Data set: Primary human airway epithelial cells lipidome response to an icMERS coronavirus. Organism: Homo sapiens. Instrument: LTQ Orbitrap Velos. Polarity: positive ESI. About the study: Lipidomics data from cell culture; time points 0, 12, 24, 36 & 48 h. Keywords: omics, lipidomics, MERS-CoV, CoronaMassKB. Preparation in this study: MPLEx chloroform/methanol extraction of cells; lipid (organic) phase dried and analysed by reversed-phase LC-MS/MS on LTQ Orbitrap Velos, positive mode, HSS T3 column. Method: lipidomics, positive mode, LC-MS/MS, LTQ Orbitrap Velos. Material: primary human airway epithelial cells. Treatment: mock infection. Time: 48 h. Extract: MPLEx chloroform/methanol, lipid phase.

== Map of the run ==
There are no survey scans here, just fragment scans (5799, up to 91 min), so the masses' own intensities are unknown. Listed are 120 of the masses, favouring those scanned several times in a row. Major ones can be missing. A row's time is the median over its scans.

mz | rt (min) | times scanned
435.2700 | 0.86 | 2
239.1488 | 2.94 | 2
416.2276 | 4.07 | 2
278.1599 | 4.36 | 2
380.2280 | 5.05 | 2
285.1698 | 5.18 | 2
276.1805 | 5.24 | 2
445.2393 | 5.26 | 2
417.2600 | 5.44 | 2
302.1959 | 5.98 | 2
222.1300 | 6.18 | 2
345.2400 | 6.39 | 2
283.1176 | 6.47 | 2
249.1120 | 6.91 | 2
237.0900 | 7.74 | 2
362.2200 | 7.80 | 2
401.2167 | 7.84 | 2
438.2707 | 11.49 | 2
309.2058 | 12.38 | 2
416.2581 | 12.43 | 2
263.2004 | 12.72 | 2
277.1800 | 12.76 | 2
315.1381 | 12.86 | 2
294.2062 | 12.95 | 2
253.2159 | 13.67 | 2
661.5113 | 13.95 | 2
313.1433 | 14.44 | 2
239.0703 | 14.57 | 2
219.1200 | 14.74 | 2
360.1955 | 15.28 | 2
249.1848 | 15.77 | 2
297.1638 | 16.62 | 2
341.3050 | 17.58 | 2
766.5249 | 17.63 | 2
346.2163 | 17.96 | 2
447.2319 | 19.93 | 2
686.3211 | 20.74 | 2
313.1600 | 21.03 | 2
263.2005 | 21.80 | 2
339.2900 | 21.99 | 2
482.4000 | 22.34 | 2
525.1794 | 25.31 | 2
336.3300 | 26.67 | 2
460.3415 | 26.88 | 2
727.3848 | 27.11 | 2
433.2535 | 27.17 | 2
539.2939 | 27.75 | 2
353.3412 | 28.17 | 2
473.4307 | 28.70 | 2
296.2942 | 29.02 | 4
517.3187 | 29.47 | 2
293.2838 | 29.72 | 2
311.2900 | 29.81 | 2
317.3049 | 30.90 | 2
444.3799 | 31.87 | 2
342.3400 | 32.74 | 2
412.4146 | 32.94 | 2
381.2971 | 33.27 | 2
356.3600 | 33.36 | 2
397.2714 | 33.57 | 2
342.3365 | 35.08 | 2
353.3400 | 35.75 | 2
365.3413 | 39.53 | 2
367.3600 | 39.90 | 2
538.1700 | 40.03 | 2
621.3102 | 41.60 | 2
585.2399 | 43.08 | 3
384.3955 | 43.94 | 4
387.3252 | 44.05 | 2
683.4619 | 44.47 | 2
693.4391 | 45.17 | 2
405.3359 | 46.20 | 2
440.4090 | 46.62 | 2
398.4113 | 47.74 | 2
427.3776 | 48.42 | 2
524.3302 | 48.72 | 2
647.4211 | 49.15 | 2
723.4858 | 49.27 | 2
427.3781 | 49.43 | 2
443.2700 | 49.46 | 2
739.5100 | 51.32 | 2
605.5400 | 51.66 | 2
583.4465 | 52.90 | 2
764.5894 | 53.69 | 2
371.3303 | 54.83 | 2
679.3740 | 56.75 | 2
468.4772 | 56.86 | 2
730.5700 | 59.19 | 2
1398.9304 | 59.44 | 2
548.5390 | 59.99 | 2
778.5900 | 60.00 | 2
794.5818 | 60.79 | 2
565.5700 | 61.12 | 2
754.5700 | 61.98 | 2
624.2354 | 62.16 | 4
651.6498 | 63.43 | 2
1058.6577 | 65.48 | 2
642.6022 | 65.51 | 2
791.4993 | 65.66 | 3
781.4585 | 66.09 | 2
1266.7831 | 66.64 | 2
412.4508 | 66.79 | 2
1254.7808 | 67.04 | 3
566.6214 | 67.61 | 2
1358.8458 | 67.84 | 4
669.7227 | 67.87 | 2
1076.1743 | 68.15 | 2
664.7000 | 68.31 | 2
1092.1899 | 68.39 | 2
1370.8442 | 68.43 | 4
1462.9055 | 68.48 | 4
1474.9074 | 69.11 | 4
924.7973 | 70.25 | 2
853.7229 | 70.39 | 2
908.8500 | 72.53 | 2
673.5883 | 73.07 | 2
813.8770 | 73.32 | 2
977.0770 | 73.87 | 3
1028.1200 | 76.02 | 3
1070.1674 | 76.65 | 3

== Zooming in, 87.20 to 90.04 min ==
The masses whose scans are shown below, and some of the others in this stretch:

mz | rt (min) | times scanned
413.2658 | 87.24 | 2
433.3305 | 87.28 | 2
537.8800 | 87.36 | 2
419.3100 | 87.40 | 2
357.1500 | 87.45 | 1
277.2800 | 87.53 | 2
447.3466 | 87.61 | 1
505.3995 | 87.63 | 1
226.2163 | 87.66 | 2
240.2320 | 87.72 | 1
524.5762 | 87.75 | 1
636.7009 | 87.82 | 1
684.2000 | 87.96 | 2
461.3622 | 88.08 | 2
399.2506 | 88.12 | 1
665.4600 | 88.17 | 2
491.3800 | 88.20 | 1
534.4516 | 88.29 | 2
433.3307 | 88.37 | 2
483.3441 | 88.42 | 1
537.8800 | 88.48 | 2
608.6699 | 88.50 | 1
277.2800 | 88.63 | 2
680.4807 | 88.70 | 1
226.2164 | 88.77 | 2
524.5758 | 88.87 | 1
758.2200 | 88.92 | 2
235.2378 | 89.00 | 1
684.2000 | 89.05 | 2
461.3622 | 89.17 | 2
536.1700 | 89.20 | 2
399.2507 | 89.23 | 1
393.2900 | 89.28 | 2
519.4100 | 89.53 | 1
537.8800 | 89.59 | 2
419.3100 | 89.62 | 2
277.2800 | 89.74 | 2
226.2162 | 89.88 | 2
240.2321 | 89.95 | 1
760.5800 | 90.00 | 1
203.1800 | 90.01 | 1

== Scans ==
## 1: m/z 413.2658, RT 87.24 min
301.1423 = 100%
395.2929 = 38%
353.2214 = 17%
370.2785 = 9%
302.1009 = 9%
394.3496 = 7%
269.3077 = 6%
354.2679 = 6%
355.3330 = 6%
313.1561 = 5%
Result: Best ion formula, uncertain: C24H38NaO4+. Confidence 0.68.
Ranked candidates for C24H38O4 [M+Na]+: Dioctyl Phthalate, CCCCCCCCOC(=O)c1ccccc1C(=O)OCCCCCCCC, p=0.26 | Diisooctyl phthalate, CC(C)CCCCCOC(=O)c1ccccc1C(=O)OCCCCCC(C)C, p=0.07 | CCCCCCCCOC(=O)c1ccccc1C(=O)OCC(C)CC(C)(C)C, p=0.03 | none of these, p=0.64
Assigned peaks: 301.1423: C16H22NaO4+

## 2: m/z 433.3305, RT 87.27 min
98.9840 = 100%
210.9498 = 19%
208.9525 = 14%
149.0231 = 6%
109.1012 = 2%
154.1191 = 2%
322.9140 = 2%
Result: Best ion formula, uncertain: C27H45O4+. This scan alone may not settle the call. Some main peaks are unassigned, so the spectrum may be mixed.

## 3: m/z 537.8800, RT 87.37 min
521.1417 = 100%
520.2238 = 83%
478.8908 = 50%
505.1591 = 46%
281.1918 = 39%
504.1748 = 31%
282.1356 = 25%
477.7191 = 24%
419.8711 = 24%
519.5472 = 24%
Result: Likely inorganic or metal-containing ion. This scan alone may not settle the call. Confidence 0.78.

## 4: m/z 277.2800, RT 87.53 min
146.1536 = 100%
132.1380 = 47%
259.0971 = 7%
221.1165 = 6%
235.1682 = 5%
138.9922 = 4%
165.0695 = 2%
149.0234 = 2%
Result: No confident formula. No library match.

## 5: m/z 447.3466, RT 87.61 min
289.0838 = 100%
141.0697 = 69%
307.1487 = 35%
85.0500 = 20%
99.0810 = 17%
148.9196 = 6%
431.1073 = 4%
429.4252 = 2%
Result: Best ion formula, uncertain: C28H47O4+. Some main peaks are unassigned, so the spectrum may be mixed.

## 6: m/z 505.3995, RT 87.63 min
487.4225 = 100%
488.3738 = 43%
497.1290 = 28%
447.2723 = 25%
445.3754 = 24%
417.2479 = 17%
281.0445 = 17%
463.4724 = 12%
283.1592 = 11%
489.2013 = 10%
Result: Best ion formula, uncertain: C30H53N2O4+. Some main peaks are unassigned, so the spectrum may be mixed.

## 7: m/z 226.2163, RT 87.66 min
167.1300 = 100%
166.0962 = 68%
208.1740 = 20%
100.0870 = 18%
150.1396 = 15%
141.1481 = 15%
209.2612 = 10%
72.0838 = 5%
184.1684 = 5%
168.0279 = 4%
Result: Best ion formula, uncertain: C14H28NO+.

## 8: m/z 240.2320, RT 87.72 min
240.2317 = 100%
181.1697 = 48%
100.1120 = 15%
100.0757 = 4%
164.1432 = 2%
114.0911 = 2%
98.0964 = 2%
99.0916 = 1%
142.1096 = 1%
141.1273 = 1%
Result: Best ion formula, uncertain: C15H30NO+.

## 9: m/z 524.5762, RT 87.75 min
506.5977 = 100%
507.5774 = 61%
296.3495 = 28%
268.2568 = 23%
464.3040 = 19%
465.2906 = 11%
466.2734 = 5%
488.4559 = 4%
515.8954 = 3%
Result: Likely inorganic or metal-containing ion. Confidence 0.80.

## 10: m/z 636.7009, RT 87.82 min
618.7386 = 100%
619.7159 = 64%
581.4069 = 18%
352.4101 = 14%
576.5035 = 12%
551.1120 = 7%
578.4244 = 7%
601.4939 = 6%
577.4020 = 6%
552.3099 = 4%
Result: Best ion formula, uncertain: C43H90NO+.

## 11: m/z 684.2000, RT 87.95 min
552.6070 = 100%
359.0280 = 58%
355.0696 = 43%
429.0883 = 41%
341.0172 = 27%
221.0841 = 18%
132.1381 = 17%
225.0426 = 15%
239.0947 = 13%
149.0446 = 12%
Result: Likely siloxane background ion. Confidence 0.95.

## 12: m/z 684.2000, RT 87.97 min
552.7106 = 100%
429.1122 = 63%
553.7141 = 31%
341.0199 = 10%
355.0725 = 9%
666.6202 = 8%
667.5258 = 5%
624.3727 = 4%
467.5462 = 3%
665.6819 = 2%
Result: Likely siloxane background ion. This scan alone may not settle the call. Confidence 0.93.

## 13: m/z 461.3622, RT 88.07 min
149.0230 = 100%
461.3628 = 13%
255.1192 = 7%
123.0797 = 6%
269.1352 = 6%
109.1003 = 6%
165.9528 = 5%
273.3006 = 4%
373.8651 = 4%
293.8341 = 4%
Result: Likely formula C29H48O4 ([M+H]+, ion C29H49O4+). Confidence 0.81. Likely class: Benzene and substituted derivatives.
Ranked candidates for C29H48O4 [M+H]+: 1-O-decyl 2-O-undecyl benzene-1,2-dicarboxylate, CCCCCCCCCCCOC(=O)c1ccccc1C(=O)OCCCCCCCCCC, p=0.15 | 2-henicosoxycarbonylbenzoic acid, CCCCCCCCCCCCCCCCCCCCCOC(=O)c1ccccc1C(=O)O, p=0.15 | 2-O-hexadecyl 1-O-pentyl benzene-1,2-dicarboxylate, CCCCCCCCCCCCCCCCOC(=O)c1ccccc1C(=O)OCCCCC, p=0.03 | 2-O-heptan-2-yl 1-O-tetradecyl benzene-1,2-dicarboxylate, CCCCCCCCCCCCCCOC(=O)c1ccccc1C(=O)OC(C)CCCCC, p=0.03 | none of these, p=0.64
Assigned peaks: 109.1003: C8H13+ | 123.0797: C8H11O+ | 149.0230: C8H5O3+ | 461.3628: C29H49O4+ precursor

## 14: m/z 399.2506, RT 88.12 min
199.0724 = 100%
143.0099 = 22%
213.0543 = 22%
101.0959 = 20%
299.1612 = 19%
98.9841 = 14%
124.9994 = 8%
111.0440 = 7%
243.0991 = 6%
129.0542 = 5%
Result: Level 3: C18H39O7P | [M+H]+ | Tri(butoxyethyl)phosphate or isomer | CCCCOCCOP(=O)(OCCOCCCC)OCCOCCCC.
Assigned peaks: 98.9841: H4O4P+ | 101.0959: C6H13O+ | 124.9994: C2H6O4P+ | 143.0099: C2H8O5P+ | 199.0724: C6H16O5P+ | 243.0991: C8H20O6P+ | 299.1612: C12H28O6P+

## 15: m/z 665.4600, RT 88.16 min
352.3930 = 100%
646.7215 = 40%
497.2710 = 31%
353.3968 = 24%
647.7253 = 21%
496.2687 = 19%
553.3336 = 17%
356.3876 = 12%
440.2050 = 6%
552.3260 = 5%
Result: Best ion formula, uncertain: C42H64O4P+. The selected precursor is its M+2 isotope peak.

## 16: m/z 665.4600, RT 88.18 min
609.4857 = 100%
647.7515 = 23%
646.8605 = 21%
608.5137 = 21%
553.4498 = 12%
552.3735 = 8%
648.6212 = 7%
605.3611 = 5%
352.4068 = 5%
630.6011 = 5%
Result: Best ion formula, uncertain: C42H64O4P+. The selected precursor is its M+2 isotope peak.

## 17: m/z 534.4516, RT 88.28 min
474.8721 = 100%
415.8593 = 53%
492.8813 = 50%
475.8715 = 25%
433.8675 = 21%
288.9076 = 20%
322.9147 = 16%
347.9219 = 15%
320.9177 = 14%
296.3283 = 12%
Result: Best ion formula, uncertain: C33H60NO4+. This scan alone may not settle the call.

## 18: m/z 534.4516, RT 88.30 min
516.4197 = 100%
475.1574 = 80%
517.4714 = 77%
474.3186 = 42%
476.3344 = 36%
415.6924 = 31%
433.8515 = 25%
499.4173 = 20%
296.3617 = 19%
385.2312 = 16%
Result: Best ion formula, uncertain: C33H60NO4+. This scan alone may not settle the call.

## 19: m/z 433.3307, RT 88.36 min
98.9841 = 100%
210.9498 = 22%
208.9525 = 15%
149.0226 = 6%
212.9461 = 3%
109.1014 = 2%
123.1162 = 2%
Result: Best ion formula, uncertain: C27H45O4+. This scan alone may not settle the call. Some main peaks are unassigned, so the spectrum may be mixed.

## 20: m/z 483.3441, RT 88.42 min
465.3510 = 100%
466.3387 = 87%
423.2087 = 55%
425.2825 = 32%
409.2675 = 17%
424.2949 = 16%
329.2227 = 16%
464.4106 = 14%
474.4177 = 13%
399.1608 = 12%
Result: Best ion formula, uncertain: C29H48NaO4+. Another ion of the same compound would help confirm this.

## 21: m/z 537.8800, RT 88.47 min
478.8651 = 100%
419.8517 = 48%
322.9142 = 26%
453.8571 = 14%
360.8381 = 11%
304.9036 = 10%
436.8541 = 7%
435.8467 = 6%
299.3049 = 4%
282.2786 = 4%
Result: Likely inorganic or metal-containing ion. Confidence 0.80.

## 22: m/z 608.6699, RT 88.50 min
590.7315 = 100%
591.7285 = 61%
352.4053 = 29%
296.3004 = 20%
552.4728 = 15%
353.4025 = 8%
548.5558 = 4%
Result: Best ion formula, uncertain: C41H86NO+.

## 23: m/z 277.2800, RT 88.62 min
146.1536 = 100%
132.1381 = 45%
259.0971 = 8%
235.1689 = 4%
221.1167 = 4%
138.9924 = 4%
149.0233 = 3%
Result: No confident formula. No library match.

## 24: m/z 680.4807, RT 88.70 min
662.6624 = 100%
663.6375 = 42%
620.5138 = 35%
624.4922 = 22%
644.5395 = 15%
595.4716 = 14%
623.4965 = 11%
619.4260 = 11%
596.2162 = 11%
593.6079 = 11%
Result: Best ion formula, uncertain: C42H67NO4P+. Another ion of the same compound would help confirm this. Some main peaks are unassigned, so the spectrum may be mixed.

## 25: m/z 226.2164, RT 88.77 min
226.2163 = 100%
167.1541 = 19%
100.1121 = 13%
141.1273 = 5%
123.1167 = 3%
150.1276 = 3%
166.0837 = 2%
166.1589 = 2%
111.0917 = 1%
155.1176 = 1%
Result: Best ion formula, uncertain: C14H28NO+. This spectrum alone may not be enough to confirm it.

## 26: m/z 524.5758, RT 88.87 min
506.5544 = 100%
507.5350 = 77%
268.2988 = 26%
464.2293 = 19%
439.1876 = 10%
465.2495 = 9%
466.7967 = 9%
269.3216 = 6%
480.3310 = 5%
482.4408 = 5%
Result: Best ion formula, uncertain: C35H74NO+.

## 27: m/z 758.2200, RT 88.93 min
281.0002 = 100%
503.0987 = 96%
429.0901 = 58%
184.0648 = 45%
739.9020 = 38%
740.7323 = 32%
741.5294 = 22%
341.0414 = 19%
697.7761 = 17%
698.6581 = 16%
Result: Likely siloxane background ion. This scan alone may not settle the call. Confidence 0.93.

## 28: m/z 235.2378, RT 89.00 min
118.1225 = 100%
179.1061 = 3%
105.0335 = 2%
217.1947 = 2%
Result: Ion formula C12H31N2O2+; adduct and structure open. Confidence 0.97.
Assigned peaks: 118.1225: C6H16NO+

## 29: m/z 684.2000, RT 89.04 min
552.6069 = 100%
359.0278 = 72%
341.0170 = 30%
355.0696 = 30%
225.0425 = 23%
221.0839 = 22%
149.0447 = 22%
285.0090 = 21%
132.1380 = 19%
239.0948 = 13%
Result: Likely siloxane background ion. Confidence 0.95.

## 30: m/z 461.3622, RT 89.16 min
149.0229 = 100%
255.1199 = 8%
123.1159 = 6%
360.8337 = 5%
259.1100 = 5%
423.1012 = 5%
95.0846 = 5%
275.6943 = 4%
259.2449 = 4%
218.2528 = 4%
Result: Likely formula C29H48O4 ([M+H]+, ion C29H49O4+). Confidence 0.88.
Ranked candidates for C29H48O4 [M+H]+: 1-O-decyl 2-O-undecyl benzene-1,2-dicarboxylate, CCCCCCCCCCCOC(=O)c1ccccc1C(=O)OCCCCCCCCCC, p=0.16 | 2-henicosoxycarbonylbenzoic acid, CCCCCCCCCCCCCCCCCCCCCOC(=O)c1ccccc1C(=O)O, p=0.10 | 2-O-heptan-2-yl 1-O-tetradecyl benzene-1,2-dicarboxylate, CCCCCCCCCCCCCCOC(=O)c1ccccc1C(=O)OC(C)CCCCC, p=0.03 | none of these, p=0.71
Assigned peaks: 95.0846: C7H11+ | 123.1159: C9H15+ | 149.0229: C8H5O3+

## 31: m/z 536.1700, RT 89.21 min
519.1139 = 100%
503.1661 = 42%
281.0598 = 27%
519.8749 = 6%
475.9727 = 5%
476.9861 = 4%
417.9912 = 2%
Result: Likely siloxane background ion. This scan alone may not settle the call. Confidence 0.93.

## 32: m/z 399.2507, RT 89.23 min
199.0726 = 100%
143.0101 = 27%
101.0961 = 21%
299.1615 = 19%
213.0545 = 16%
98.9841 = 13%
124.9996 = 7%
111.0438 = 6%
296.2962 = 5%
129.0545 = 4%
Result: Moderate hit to Tri(butoxyethyl)phosphate, CCCCOCCOP(=O)(OCCOCCCC)OCCOCCCC; C18H39O7P as [M+H]+. The formula is firmer than the structure.
Assigned peaks: 98.9841: H4O4P+ | 101.0961: C6H13O+ | 124.9996: C2H6O4P+ | 143.0101: C2H8O5P+ | 199.0726: C6H16O5P+ | 299.1615: C12H28O6P+

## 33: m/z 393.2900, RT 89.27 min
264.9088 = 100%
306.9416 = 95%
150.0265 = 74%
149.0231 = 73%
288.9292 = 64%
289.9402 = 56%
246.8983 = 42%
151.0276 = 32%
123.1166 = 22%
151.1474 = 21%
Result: By mass alone: 151.1474 C11H19+, 123.1166 C9H15+. No confident formula. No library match.

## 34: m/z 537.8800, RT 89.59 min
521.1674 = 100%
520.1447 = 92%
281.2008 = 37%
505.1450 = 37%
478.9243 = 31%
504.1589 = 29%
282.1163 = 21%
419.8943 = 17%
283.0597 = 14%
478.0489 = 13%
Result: Likely inorganic or metal-containing ion. This scan alone may not settle the call. Confidence 0.78.

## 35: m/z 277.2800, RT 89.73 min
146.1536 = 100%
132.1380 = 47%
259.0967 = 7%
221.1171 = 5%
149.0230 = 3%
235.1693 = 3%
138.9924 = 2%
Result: No confident formula. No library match.

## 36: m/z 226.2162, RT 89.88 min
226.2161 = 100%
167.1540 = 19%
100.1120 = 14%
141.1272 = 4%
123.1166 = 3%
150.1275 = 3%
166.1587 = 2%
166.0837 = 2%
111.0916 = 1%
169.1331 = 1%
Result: Best ion formula, uncertain: C14H28NO+. This spectrum alone may not be enough to confirm it. Confidence 0.84.
Assigned peaks: 100.1120: C6H14N+ | 123.1166: C9H15+ | 141.1272: C9H17O+ (loss of C5H11N) | 166.1587: C11H20N+ (loss of C3H8O) | 226.2161: C14H28NO+ precursor

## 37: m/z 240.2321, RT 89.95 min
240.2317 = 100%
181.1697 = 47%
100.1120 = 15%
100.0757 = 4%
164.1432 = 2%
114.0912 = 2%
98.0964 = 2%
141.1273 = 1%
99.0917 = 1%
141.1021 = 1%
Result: Best ion formula, uncertain: C15H30NO+.

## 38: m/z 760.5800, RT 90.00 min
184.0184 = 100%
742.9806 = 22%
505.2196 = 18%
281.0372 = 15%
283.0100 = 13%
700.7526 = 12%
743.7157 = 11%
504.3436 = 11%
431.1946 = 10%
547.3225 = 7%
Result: Best ion formula, uncertain: C42H83NO8P+. Another ion of the same compound would help confirm this. Some main peaks are unassigned, so the spectrum may be mixed.

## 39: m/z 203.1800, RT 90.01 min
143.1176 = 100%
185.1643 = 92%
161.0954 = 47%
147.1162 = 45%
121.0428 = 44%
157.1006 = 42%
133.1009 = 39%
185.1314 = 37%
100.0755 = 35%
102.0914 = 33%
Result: By mass alone: 147.1162 C11H15+, 133.1009 C10H13+. No confident formula. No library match.

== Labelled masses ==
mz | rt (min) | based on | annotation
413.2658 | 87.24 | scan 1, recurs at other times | tentatively C24H38NaO4+ (perhaps background, or a peak's tail)
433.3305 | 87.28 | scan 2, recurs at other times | tentatively C27H45O4+ (the spectrum may be mixed) (perhaps background, or a peak's tail)
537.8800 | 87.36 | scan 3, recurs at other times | probably an inorganic or metal-containing ion (perhaps background, or a peak's tail)
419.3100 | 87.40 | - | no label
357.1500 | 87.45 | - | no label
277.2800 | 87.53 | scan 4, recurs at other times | no label (perhaps background, or a peak's tail)
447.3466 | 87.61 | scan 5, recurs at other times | tentatively C28H47O4+ (the spectrum may be mixed) (perhaps background, or a peak's tail)
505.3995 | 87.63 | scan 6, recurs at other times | tentatively C30H53N2O4+ (the spectrum may be mixed) (perhaps background, or a peak's tail)
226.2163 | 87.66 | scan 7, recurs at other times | tentatively C14H28NO+ (perhaps background, or a peak's tail)
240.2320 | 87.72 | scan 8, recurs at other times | tentatively C15H30NO+ (perhaps background, or a peak's tail)
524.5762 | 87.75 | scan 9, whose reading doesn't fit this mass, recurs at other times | no label (perhaps background, or a peak's tail)
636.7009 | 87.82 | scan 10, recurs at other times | tentatively C43H90NO+ (perhaps background, or a peak's tail)
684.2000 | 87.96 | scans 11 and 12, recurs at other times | probably a siloxane background ion (perhaps background, or a peak's tail)
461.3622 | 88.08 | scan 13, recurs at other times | probably C29H48O4 [M+H]+ (perhaps background, or a peak's tail)
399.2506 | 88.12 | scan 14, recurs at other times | tentatively Tri(butoxyethyl)phosphate or an isomer, C18H39O7P [M+H]+, usually a lab contaminant (perhaps background, or a peak's tail)
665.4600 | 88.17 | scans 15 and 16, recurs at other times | perhaps an isotope peak of C42H64O4P+ (perhaps background, or a peak's tail)
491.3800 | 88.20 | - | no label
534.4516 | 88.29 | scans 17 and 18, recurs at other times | tentatively C33H60NO4+ (perhaps background, or a peak's tail)
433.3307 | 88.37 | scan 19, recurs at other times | tentatively C27H45O4+ (the spectrum may be mixed) (perhaps background, or a peak's tail)
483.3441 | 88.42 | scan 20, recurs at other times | tentatively C29H48NaO4+ (perhaps background, or a peak's tail)
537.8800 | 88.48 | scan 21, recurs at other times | probably an inorganic or metal-containing ion (perhaps background, or a peak's tail)
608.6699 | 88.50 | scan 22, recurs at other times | tentatively C41H86NO+ (perhaps background, or a peak's tail)
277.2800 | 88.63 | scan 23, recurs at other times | no label (perhaps background, or a peak's tail)
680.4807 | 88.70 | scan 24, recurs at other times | tentatively C42H67NO4P+ (the spectrum may be mixed) (perhaps background, or a peak's tail)
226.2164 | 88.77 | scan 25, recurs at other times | tentatively C14H28NO+ (perhaps background, or a peak's tail)
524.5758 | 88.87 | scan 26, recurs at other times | tentatively C35H74NO+ (perhaps background, or a peak's tail)
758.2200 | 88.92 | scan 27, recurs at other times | probably a siloxane background ion (perhaps background, or a peak's tail)
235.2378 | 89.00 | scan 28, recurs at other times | C12H31N2O2+ (perhaps background, or a peak's tail)
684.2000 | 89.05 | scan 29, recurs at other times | probably a siloxane background ion (perhaps background, or a peak's tail)
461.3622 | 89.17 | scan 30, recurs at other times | probably C29H48O4 [M+H]+ (perhaps background, or a peak's tail)
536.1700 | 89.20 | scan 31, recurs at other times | probably a siloxane background ion (perhaps background, or a peak's tail)
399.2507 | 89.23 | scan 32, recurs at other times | tentatively Tri(butoxyethyl)phosphate or an isomer, C18H39O7P [M+H]+, usually a lab contaminant (perhaps background, or a peak's tail)
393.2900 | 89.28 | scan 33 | no label
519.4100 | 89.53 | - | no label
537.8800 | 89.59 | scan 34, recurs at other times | probably an inorganic or metal-containing ion (perhaps background, or a peak's tail)
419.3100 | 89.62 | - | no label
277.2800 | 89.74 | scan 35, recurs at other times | no label (perhaps background, or a peak's tail)
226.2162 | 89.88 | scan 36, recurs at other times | tentatively C14H28NO+ (perhaps background, or a peak's tail)
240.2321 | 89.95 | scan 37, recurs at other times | tentatively C15H30NO+ (perhaps background, or a peak's tail)
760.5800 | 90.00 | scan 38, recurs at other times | tentatively C42H83NO8P+ (the spectrum may be mixed) (perhaps background, or a peak's tail)
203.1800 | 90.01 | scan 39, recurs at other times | no label (perhaps background, or a peak's tail)